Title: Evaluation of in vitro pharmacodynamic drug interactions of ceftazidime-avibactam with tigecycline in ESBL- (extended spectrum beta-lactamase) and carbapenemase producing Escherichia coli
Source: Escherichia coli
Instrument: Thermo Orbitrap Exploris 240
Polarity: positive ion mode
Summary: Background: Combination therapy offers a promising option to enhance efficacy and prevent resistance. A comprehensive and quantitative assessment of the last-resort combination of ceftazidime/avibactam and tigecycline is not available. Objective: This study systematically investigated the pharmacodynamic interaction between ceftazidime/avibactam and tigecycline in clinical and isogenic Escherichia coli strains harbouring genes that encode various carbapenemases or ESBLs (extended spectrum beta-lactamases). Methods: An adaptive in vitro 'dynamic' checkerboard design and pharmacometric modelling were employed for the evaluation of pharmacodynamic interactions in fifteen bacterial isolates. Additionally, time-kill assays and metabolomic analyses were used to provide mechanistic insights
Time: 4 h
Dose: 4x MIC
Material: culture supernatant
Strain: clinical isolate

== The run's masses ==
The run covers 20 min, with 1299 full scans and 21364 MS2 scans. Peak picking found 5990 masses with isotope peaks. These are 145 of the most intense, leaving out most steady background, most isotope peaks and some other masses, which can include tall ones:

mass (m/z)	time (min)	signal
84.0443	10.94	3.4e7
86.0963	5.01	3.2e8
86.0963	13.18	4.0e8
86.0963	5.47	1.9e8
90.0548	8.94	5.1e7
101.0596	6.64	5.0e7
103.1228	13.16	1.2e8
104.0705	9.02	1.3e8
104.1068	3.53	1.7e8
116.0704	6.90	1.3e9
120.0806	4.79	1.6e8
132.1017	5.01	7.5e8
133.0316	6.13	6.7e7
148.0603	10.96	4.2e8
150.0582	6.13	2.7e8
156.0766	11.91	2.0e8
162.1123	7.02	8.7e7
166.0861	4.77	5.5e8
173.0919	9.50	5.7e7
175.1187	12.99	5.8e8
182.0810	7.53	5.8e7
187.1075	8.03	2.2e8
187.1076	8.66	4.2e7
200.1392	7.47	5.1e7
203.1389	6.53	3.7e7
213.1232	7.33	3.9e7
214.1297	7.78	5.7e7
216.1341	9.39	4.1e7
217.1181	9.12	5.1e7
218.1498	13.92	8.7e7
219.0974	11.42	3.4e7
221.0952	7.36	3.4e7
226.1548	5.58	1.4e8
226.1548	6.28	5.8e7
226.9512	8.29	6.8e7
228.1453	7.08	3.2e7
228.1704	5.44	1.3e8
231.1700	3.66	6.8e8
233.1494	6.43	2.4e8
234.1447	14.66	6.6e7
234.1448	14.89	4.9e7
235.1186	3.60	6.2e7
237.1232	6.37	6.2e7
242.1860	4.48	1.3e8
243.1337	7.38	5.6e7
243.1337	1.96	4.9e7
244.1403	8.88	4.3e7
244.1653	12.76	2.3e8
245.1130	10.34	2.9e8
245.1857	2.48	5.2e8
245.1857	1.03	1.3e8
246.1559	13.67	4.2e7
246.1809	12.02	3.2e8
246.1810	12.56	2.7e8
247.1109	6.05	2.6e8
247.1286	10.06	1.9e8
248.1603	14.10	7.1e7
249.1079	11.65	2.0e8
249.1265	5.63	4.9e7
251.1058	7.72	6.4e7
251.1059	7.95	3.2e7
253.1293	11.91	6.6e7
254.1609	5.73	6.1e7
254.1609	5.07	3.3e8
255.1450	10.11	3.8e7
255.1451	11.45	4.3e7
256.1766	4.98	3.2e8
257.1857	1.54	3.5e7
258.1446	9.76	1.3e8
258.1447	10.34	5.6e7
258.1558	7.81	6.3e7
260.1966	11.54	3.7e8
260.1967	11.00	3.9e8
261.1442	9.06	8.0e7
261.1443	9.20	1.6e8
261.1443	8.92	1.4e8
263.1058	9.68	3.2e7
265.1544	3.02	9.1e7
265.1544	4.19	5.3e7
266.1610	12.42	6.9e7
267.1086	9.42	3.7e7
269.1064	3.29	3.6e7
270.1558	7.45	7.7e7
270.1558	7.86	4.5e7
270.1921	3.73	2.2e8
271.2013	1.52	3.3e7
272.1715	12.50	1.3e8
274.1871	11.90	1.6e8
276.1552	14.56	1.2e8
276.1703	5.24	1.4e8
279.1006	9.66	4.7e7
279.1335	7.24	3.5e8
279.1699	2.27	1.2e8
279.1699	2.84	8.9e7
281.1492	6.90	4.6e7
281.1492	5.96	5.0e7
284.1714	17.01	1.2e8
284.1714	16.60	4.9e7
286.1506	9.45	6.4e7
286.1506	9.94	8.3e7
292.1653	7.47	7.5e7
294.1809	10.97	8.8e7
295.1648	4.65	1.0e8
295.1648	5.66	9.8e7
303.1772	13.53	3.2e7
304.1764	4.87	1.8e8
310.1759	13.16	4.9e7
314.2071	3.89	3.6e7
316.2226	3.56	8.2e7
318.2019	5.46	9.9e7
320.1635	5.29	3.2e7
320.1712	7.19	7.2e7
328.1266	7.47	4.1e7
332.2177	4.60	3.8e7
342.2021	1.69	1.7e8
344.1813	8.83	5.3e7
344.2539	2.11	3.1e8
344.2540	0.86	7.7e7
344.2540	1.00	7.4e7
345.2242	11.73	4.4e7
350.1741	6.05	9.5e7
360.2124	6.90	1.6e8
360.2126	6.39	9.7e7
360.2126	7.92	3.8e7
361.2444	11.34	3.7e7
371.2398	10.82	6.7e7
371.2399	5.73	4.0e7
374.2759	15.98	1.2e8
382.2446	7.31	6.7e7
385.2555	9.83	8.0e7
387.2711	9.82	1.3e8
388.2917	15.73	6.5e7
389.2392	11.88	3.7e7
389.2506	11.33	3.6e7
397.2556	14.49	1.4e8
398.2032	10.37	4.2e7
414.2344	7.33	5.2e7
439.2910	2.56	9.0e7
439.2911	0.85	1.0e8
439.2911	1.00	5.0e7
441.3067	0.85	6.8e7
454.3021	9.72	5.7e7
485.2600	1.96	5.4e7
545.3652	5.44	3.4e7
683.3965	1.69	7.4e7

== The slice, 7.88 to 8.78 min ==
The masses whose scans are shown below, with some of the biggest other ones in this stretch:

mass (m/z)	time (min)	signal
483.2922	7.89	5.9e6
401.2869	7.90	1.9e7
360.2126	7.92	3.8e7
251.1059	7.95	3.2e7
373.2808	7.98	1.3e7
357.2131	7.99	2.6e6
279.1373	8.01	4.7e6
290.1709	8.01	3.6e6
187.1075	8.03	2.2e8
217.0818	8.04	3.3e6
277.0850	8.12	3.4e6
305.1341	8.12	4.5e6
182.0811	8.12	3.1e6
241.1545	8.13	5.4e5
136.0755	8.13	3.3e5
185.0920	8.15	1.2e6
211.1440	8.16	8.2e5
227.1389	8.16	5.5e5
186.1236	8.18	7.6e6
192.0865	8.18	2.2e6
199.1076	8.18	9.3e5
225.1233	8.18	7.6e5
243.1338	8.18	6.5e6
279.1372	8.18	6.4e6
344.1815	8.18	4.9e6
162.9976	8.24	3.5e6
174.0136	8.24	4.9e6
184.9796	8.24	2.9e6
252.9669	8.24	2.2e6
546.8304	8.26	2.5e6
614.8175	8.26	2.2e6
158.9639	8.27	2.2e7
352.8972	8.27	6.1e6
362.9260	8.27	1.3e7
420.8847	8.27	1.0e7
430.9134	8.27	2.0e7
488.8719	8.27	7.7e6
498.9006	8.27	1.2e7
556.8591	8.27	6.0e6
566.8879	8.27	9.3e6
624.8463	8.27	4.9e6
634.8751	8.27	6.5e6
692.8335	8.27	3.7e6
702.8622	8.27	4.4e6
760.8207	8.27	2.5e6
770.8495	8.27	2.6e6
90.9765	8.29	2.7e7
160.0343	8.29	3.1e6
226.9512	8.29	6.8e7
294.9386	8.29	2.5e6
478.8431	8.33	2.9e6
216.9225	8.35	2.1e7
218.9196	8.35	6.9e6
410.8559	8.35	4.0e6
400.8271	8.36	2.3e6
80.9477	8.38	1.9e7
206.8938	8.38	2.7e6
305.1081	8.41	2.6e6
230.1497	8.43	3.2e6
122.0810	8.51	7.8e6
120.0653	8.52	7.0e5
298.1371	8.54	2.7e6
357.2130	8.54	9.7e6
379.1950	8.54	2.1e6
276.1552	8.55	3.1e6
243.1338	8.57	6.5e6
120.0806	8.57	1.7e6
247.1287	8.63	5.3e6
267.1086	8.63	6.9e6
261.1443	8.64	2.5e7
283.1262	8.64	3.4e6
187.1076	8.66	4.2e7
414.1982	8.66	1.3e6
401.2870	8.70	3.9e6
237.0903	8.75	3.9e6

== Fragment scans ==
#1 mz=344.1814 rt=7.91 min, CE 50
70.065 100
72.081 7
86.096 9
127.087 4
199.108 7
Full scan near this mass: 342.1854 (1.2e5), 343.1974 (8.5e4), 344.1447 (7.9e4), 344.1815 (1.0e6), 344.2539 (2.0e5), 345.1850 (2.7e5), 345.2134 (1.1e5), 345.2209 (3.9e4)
[M+H]+ of C15H25N3O6; a weak lead is Pro-Glu-Val, CC(C)C(NC(=O)C(CCC(=O)O)NC(=O)C1CCCN1)C(=O)O or something close to it.
Fragment ions: 199.108 = C9H15N2O3+; 127.087 = C6H11N2O+; 86.096 = C5H12N+; 72.081 = C4H10N+; 70.065 = C4H8N+

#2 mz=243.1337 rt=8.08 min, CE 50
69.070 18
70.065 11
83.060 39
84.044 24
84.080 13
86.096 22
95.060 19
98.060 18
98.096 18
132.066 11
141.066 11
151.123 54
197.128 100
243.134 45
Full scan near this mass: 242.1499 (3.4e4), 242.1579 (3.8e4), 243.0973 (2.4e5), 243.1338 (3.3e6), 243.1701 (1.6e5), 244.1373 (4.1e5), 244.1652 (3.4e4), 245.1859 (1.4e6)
The ion is C11H19N2O4+. Likely class: Carboxylic acids and derivatives. Possibly formed in the source.
Fragment ions: 243.134 = C11H19N2O4+ (precursor); 197.128 = C10H17N2O2+ (loss of CH2O2); 151.123 = C9H15N2+ (loss of C2H4O4); 141.066 = C6H9N2O2+; 132.066 = C5H10NO3+; 98.096 = C6H12N+; 98.060 = C5H8NO+; 95.060 = C5H7N2+; 86.096 = C5H12N+; 84.080 = C5H10N+; 84.044 = C4H6NO+; 83.060 = C4H7N2+; 70.065 = C4H8N+; 69.070 = C5H9+

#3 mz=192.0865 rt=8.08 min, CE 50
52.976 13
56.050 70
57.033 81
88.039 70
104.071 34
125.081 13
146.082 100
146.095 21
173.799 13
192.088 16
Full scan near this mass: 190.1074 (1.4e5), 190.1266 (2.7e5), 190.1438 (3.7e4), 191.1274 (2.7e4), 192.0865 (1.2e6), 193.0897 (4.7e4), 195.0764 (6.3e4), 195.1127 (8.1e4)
Ion C7H14NO5+, likely [M+H]+ of C7H13NO5; structure open. Likely class: Carboxylic acids and derivatives.
Fragment ions: 192.088 = C7H14NO5+ (precursor); 146.082 = C6H12NO3+ (loss of CH2O2); 104.071 = C4H10NO2+ (loss of C3H4O3); 88.039 = C3H6NO2+; 57.033 = C3H5O+; 56.050 = C3H6N+
Ranked candidates for C7H13NO5 [M+H]+: 34% CC1(C(=O)O)NC(CO)(CO)CO1; 66% none of these

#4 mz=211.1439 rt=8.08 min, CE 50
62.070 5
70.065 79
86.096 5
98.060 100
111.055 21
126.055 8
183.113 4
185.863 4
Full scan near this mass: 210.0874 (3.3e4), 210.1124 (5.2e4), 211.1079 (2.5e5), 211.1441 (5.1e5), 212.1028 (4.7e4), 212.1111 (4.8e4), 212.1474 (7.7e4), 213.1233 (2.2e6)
The ion is C11H19N2O2+. Likely class: Carboxylic acids and derivatives.
Fragment ions: 183.113 = C9H15N2O2+ (loss of C2H4); 126.055 = C6H8NO2+ (loss of C5H11N); 111.055 = C5H7N2O+; 98.060 = C5H8NO+; 86.096 = C5H12N+; 70.065 = C4H8N+

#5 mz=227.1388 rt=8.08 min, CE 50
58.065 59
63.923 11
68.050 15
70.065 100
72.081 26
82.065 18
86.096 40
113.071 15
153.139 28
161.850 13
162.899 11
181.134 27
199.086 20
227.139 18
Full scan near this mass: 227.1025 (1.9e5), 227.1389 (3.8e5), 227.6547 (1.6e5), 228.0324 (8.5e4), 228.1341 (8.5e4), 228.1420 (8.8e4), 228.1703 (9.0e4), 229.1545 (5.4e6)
Ion C11H19N2O3+, likely [M+H]+ of C11H18N2O3; structure open. Likely class: Carboxylic acids and derivatives.
Fragment ions: 227.139 = C11H19N2O3+ (precursor); 181.134 = C10H17N2O+ (loss of CH2O2); 153.139 = C9H17N2+ (loss of C2H2O3); 113.071 = C5H9N2O+; 86.096 = C5H12N+; 82.065 = C5H8N+; 72.081 = C4H10N+; 70.065 = C4H8N+; 68.050 = C4H6N+; 58.065 = C3H8N+
Ranked candidates for C11H18N2O3 [M+H]+: 12% cyclo(L-Leu-L-4-Hyp), CC(C)CC1NC(=O)C2CC(O)CN2C1=O; 10% CC(C)CC1NC(=O)C2C(O)CCN2C1=O; 7% CCC(C)C1NC(=O)C2C(O)CCN2C1=O; 4% CCC(C)C1NC(=O)C2CCC(O)N2C1=O; 4% Staphyloamide A, CCC(C)C1NC(=O)C2(O)CCCN2C1=O; 63% none of these

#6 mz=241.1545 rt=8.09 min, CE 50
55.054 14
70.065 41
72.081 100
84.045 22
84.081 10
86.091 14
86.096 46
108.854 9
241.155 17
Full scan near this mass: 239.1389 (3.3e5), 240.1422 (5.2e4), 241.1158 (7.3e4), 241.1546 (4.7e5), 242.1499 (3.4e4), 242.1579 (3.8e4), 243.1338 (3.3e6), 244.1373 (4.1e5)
The ion is C12H21N2O3+. Likely class: Carboxylic acids and derivatives.
Fragment ions: 241.155 = C12H21N2O3+ (precursor); 86.096 = C5H12N+; 84.081 = C5H10N+; 84.045 = C4H6NO+; 72.081 = C4H10N+; 70.065 = C4H8N+; 55.054 = C4H7+

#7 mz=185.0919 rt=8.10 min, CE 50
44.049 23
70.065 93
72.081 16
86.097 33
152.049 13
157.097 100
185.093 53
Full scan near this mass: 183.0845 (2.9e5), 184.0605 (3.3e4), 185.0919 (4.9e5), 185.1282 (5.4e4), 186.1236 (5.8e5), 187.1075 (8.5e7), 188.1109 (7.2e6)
The ion is C8H13N2O3+.
Fragment ions: 185.093 = C8H13N2O3+ (precursor); 157.097 = C7H13N2O2+ (loss of CO); 86.097 = C5H12N+ (loss of C3HNO3); 72.081 = C4H10N+; 70.065 = C4H8N+; 44.049 = C2H6N+

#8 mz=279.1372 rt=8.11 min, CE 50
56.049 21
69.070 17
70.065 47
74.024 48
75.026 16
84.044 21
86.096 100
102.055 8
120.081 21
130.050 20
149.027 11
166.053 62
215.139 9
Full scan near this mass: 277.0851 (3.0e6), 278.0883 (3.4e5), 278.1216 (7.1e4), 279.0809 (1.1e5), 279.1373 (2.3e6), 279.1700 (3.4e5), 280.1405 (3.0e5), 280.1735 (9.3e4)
Ion C11H23N2O4S+, likely [M+H]+ of C11H22N2O4S; structure open. Likely class: Carboxylic acids and derivatives.
Fragment ions: 215.139 = C10H19N2O3+ (loss of CH4OS); 166.053 = C5H12NO3S+; 149.027 = C5H9O3S+; 130.050 = C5H8NO3+; 120.081 = C8H10N+; 102.055 = C4H8NO2+; 86.096 = C5H12N+; 84.044 = C4H6NO+; 74.024 = C2H4NO2+; 70.065 = C4H8N+; 69.070 = C5H9+; 56.049 = C3H6N+
Ranked candidates for C11H22N2O4S [M+H]+: 32% Ile-Met(O), CCC(C)C(N)C(=O)NC(CC[S+](C)[O-])C(=O)O; 9% CC(C)CC(N)C(=O)NC(CCS(C)=O)C(=O)O; 59% none of these

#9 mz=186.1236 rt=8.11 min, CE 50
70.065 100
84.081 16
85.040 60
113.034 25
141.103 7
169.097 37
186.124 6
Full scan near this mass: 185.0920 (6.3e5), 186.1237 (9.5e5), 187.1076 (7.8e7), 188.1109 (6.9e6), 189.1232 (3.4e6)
The ion is C8H16N3O2+.
Fragment ions: 186.124 = C8H16N3O2+ (precursor); 169.097 = C8H13N2O2+ (loss of NH3); 141.103 = C7H13N2O+ (loss of CH3NO); 113.034 = C4H5N2O2+ (loss of C4H11N); 85.040 = C3H5N2O+; 84.081 = C5H10N+; 70.065 = C4H8N+
Ranked candidates for C8H15N3O2 [M+H]+: 23% NCCCCC1NC(=O)CNC1=O; 77% none of these

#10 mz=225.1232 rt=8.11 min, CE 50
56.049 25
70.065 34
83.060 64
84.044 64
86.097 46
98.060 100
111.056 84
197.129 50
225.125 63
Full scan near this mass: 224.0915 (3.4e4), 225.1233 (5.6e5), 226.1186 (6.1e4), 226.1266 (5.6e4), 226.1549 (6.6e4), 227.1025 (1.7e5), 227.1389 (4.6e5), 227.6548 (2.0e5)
The ion is C11H17N2O3+. Likely class: Carboxylic acids and derivatives.
Fragment ions: 225.125 = C11H17N2O3+ (precursor); 197.129 = C10H17N2O2+ (loss of CO); 111.056 = C5H7N2O+; 98.060 = C5H8NO+; 86.097 = C5H12N+; 84.044 = C4H6NO+; 83.060 = C4H7N2+; 70.065 = C4H8N+; 56.049 = C3H6N+

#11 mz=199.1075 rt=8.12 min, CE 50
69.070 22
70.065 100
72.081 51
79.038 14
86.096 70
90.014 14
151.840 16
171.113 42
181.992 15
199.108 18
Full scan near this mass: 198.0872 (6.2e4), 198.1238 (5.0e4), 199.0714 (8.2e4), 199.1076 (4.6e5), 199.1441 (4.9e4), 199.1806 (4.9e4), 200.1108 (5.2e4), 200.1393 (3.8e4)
The ion is C9H15N2O3+. Likely class: Carboxylic acids and derivatives.
Fragment ions: 199.108 = C9H15N2O3+ (precursor); 171.113 = C8H15N2O2+ (loss of CO); 86.096 = C5H12N+; 79.038 = C2H7O3+; 72.081 = C4H10N+; 70.065 = C4H8N+; 69.070 = C5H9+

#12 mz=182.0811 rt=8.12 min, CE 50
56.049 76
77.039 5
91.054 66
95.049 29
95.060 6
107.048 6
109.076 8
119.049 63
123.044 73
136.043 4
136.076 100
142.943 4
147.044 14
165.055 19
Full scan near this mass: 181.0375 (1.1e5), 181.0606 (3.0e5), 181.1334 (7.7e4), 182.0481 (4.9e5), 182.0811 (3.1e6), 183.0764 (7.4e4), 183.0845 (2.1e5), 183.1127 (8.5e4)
Putatively Tyrosine (C9H11NO3, [M+H]+): NC(Cc1ccc(O)cc1)C(=O)O No standard was run, so an isomer is possible. Class: Carboxylic acids and derivatives.
Fragment ions: 165.055 = C9H9O3+ (loss of NH3); 147.044 = C9H7O2+ (loss of H2O + NH3); 136.076 = C8H10NO+ (loss of CH2O2); 123.044 = C7H7O2+ (loss of C2H5NO); 119.049 = C8H7O+ (loss of CH5NO2); 107.048 = C7H7O+ (loss of C2H5NO2); 95.049 = C6H7O+ (loss of C3H5NO2); 91.054 = C7H7+ (loss of C2H5NO3); 77.039 = C6H5+

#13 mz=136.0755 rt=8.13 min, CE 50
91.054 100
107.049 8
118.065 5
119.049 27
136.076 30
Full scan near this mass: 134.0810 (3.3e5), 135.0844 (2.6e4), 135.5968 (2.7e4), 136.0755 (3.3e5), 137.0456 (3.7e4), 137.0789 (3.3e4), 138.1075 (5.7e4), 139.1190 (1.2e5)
The ion is C8H10NO+. Possibly formed in the source.
Fragment ions: 136.076 = C8H10NO+ (precursor); 119.049 = C8H7O+ (loss of NH3); 118.065 = C8H8N+ (loss of H2O); 107.049 = C7H7O+ (loss of CH3N); 91.054 = C7H7+ (loss of CH3NO)

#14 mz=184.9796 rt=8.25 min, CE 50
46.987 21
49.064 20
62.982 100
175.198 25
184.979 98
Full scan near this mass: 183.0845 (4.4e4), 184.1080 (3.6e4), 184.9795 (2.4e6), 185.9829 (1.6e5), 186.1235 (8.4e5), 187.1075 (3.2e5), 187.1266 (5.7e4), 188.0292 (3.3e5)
Likely inorganic or metal-containing ion.

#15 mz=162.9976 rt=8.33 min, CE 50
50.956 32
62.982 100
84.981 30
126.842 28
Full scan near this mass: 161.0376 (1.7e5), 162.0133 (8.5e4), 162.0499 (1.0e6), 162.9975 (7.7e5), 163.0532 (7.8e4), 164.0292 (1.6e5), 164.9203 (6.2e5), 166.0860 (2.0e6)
Likely inorganic or metal-containing ion.

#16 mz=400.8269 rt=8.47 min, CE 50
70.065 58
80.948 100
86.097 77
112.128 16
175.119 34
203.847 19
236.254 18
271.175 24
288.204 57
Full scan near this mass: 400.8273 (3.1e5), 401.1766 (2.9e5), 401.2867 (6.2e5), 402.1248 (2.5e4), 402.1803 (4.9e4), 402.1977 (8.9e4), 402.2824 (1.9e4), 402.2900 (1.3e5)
Likely inorganic or metal-containing ion. A better scan would help confirm this. The spectrum may be mixed.

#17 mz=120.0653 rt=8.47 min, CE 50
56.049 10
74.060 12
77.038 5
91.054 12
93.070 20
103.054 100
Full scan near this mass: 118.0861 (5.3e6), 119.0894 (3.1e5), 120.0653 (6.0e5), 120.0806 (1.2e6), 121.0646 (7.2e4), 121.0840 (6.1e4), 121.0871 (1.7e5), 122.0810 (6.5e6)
The ion is C4H10NO3+. The spectrum may be mixed.

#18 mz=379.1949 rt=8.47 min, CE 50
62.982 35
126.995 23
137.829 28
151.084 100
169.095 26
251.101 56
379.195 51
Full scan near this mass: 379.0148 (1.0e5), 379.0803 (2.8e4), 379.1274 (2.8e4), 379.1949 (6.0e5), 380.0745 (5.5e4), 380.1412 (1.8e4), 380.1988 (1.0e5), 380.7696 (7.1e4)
The ion is C16H28N4NaO5+. This ion alone may not settle the call.

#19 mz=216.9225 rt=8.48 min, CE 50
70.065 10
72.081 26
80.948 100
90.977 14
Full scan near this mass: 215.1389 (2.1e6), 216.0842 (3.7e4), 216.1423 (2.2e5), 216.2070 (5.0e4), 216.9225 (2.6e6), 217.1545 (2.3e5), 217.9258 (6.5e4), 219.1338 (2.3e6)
Reads as salt cluster ion (C2O2ClF3Na3+).

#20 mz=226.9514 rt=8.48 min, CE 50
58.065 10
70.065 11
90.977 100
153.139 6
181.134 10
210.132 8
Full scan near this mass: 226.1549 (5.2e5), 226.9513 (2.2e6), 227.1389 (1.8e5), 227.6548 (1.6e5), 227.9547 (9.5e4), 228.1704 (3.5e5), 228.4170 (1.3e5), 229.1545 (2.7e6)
Likely salt cluster ion. A better scan would help confirm this.

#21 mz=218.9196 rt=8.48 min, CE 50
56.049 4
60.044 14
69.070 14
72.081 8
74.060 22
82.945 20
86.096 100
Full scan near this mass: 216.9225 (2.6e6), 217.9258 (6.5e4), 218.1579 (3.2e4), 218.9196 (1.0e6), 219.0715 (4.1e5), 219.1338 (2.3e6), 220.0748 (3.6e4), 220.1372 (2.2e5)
Unknown. The spectrum may be mixed.

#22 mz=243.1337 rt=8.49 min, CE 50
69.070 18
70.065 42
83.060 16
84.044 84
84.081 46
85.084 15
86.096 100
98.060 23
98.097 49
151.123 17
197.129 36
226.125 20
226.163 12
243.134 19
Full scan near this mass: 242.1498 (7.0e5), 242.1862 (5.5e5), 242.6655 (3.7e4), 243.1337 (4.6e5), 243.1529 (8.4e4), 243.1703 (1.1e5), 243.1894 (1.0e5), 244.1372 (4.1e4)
Ion C11H19N2O4+, likely [M+H]+ of C11H18N2O4; structure open. A better scan would help confirm this.
Fragment ions: 243.134 = C11H19N2O4+ (precursor); 197.129 = C10H17N2O2+ (loss of CH2O2); 151.123 = C9H15N2+ (loss of C2H4O4); 98.097 = C6H12N+; 98.060 = C5H8NO+; 86.096 = C5H12N+; 84.081 = C5H10N+; 84.044 = C4H6NO+; 83.060 = C4H7N2+; 70.065 = C4H8N+; 69.070 = C5H9+

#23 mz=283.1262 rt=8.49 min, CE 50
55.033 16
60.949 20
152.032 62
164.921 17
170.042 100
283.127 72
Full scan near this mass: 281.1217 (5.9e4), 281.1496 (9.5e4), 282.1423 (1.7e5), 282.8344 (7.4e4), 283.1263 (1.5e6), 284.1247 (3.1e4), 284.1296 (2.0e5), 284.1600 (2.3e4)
Ion C11H20N2NaO5+, likely [M+Na]+ of C11H20N2O5; structure open. Likely class: Carboxylic acids and derivatives.
Fragment ions: 283.127 = C11H20N2NaO5+ (precursor); 170.042 = C5H9NNaO4+; 152.032 = C5H7NNaO3+
Ranked candidates for C11H20N2O5 [M+Na]+: 10% gamma-Glutamylleucine, CC(C)CC(NC(=O)CCC(N)C(=O)O)C(=O)O; 4% gamma-Glu-Ile, CCC(C)C(NC(=O)CCC(N)C(=O)O)C(=O)O; 86% none of these

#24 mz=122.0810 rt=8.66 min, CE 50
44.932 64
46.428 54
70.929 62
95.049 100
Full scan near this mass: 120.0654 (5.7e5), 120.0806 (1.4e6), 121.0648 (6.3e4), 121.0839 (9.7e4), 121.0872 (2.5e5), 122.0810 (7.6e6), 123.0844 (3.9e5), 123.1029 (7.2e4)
Best ion formula, uncertain: C4H12NO3+. Some main peaks are unassigned, so the spectrum may be mixed.

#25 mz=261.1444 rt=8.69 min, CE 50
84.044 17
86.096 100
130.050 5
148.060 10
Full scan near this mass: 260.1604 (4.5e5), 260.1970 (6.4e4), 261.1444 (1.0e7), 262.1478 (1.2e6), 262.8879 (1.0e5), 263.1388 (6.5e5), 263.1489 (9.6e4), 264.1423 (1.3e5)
Appears at about the same time as scan 23, and together they fit one molecule, C11H20N2O5, as [M+Na]+ there and [M+H]+ here. C11H20N2O5, [M+H]+: Leu-Glu or an isomer (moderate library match). C(CC(NC(=O)C(N)CC(C)C)C(=O)O)C(=O)O Could also be Isoleucylglutamate (CCC(C)C(N)C(=O)NC(CCC(=O)O)C(=O)O). Class: Carboxylic acids and derivatives.
Fragment ions: 148.060 = C5H10NO4+; 130.050 = C5H8NO3+; 86.096 = C5H12N+; 84.044 = C4H6NO+

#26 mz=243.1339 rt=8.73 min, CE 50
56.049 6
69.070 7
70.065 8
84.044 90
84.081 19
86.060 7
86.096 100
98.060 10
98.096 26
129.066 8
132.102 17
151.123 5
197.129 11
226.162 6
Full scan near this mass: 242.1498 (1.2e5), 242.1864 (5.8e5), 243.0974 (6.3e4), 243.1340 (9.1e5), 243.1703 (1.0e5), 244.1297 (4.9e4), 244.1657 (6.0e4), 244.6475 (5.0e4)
The ion is C11H19N2O4+. Likely class: Carboxylic acids and derivatives.
Fragment ions: 197.129 = C10H17N2O2+ (loss of CH2O2); 151.123 = C9H15N2+ (loss of C2H4O4); 132.102 = C6H14NO2+; 129.066 = C5H9N2O2+; 98.096 = C6H12N+; 98.060 = C5H8NO+; 86.096 = C5H12N+; 86.060 = C4H8NO+; 84.081 = C5H10N+; 84.044 = C4H6NO+; 70.065 = C4H8N+; 69.070 = C5H9+; 56.049 = C3H6N+

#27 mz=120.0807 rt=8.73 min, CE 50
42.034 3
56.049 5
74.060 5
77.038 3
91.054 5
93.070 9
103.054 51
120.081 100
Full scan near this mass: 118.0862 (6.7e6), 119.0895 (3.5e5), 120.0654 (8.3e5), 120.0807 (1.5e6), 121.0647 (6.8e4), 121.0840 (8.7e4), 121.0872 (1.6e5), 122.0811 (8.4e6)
The ion is C8H10N+. Possibly formed in the source.
Fragment ions: 120.081 = C8H10N+ (precursor); 103.054 = C8H7+ (loss of NH3); 93.070 = C7H9+ (loss of HCN); 91.054 = C7H7+ (loss of CH3N); 77.038 = C6H5+ (loss of C2H5N); 56.049 = C3H6N+ (loss of C5H4); 42.034 = C2H4N+ (loss of C6H6)

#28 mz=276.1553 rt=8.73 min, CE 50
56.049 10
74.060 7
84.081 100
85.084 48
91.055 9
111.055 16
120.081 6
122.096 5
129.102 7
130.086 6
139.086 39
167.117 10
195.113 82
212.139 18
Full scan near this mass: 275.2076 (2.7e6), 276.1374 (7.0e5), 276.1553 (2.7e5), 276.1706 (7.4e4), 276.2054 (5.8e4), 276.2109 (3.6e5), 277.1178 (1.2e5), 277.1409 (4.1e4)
Ion C11H22N3O5+, likely [M+H]+ of C11H21N3O5; structure open.
Fragment ions: 212.139 = C10H18N3O2+ (loss of CH2O2 + H2O); 195.113 = C10H15N2O2+; 167.117 = C9H15N2O+; 139.086 = C7H11N2O+; 130.086 = C6H12NO2+; 129.102 = C6H13N2O+; 122.096 = C8H12N+; 120.081 = C8H10N+; 111.055 = C5H7N2O+; 91.055 = C7H7+; 84.081 = C5H10N+; 74.060 = C3H8NO+; 56.049 = C3H6N+

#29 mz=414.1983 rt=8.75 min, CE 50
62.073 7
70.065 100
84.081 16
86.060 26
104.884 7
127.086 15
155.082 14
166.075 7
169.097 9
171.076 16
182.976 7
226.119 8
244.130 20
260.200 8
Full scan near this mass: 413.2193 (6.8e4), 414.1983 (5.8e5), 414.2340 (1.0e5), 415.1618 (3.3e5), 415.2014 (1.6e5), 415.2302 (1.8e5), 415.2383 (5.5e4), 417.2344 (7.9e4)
Ion C17H28N5O7+, likely [M+H]+ of C17H27N5O7; structure open. Likely class: Polypeptides.
Fragment ions: 226.119 = C10H16N3O3+; 171.076 = C7H11N2O3+; 169.097 = C8H13N2O2+; 155.082 = C7H11N2O2+; 127.086 = C6H11N2O+; 86.060 = C4H8NO+; 84.081 = C5H10N+; 70.065 = C4H8N+
Ranked candidates for C17H27N5O7 [M+H]+: 17% CC(NC(=O)C1CCCN1C(=O)CNC(=O)C1CC(O)CN1)C(=O)NCC(=O)O (in silico); 83% none of these

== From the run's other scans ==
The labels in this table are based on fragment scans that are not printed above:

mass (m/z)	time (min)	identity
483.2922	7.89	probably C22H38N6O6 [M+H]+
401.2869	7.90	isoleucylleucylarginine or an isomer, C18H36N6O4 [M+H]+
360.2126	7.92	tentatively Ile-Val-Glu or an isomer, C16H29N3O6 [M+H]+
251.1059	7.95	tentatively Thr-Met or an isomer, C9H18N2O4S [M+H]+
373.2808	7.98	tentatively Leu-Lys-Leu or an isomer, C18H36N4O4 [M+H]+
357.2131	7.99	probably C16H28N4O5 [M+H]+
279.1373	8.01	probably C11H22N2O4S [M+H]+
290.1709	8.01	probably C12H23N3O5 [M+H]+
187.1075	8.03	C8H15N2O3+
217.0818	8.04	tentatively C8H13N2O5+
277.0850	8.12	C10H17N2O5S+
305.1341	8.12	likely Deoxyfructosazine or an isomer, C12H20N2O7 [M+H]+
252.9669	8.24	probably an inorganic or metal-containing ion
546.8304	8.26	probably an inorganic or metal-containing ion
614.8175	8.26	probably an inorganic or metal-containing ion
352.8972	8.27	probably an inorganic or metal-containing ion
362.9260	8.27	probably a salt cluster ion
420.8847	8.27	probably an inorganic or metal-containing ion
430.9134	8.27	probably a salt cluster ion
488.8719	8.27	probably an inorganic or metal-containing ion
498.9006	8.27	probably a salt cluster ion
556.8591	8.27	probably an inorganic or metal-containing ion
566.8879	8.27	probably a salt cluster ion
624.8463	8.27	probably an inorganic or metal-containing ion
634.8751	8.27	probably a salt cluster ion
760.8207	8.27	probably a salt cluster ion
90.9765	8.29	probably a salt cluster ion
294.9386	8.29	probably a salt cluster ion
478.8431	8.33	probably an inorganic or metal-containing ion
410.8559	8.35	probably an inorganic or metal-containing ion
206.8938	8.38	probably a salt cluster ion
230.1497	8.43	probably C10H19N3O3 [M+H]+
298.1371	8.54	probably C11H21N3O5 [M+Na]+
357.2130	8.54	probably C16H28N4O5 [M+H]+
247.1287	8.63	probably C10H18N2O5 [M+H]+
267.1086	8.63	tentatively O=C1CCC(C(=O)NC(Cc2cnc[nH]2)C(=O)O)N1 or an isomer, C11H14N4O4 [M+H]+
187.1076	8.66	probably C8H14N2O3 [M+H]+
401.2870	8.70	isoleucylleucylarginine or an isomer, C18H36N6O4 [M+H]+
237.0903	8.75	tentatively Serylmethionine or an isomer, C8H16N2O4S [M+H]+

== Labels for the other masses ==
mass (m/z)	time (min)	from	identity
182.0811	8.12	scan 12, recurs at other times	putatively Tyrosine, C9H11NO3 [M+H]+ (perhaps background, or a peak's tail)
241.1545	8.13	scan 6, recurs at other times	C12H21N2O3+ (perhaps background, or a peak's tail)
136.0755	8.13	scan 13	C8H10NO+
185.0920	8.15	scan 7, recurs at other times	C8H13N2O3+ (perhaps background, or a peak's tail)
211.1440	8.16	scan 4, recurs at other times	C11H19N2O2+ (perhaps background, or a peak's tail)
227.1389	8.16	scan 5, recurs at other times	probably C11H18N2O3 [M+H]+ (perhaps background, or a peak's tail)
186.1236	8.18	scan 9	C8H16N3O2+
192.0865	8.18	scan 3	probably C7H13NO5 [M+H]+
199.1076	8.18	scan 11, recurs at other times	C9H15N2O3+ (perhaps background, or a peak's tail)
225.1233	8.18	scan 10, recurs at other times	C11H17N2O3+ (perhaps background, or a peak's tail)
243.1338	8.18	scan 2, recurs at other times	C11H19N2O4+ (perhaps background, or a peak's tail)
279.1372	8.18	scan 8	probably C11H22N2O4S [M+H]+
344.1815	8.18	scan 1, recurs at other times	tentatively Pro-Glu-Val or an isomer, C15H25N3O6 [M+H]+ (perhaps background, or a peak's tail)
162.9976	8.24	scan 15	probably an inorganic or metal-containing ion
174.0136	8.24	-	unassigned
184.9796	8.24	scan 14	probably an inorganic or metal-containing ion
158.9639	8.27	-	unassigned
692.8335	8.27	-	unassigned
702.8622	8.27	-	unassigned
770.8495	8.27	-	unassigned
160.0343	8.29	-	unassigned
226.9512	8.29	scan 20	probably a salt cluster ion
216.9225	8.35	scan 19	probably a salt cluster ion
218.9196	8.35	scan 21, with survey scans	probably an isotope peak of 216.9225
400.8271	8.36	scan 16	probably an inorganic or metal-containing ion
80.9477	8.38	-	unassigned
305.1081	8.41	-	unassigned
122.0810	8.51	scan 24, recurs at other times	tentatively C4H12NO3+ (the spectrum may be mixed) (perhaps background, or a peak's tail)
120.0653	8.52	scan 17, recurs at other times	probably C4H10NO3+ (the spectrum may be mixed) (perhaps background, or a peak's tail)
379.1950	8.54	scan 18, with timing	probably [M+Na]+ of the molecule that gives 357.2130 (C16H28N4O5)
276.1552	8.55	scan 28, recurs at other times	probably C11H21N3O5 [M+H]+ (perhaps background, or a peak's tail)
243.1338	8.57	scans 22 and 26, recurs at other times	probably C11H18N2O4 [M+H]+ (perhaps background, or a peak's tail)
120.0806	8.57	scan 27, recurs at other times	C8H10N+ (perhaps background, or a peak's tail)
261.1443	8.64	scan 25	tentatively Leu-Glu or an isomer, C11H20N2O5 [M+H]+
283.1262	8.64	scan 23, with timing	probably [M+Na]+ of the molecule that gives 261.1443 (tentatively Leu-Glu or an isomer)
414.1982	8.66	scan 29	probably C17H27N5O7 [M+H]+

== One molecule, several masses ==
- At 8.54 min, 2 masses probably come from one molecule, C16H28N4O5: 357.2130 [M+H]+ and 379.1950 [M+Na]+.
- At 8.64 min, 2 masses probably come from one molecule, tentatively Leu-Glu or an isomer (C11H20N2O5): 261.1443 [M+H]+ and 283.1262 [M+Na]+.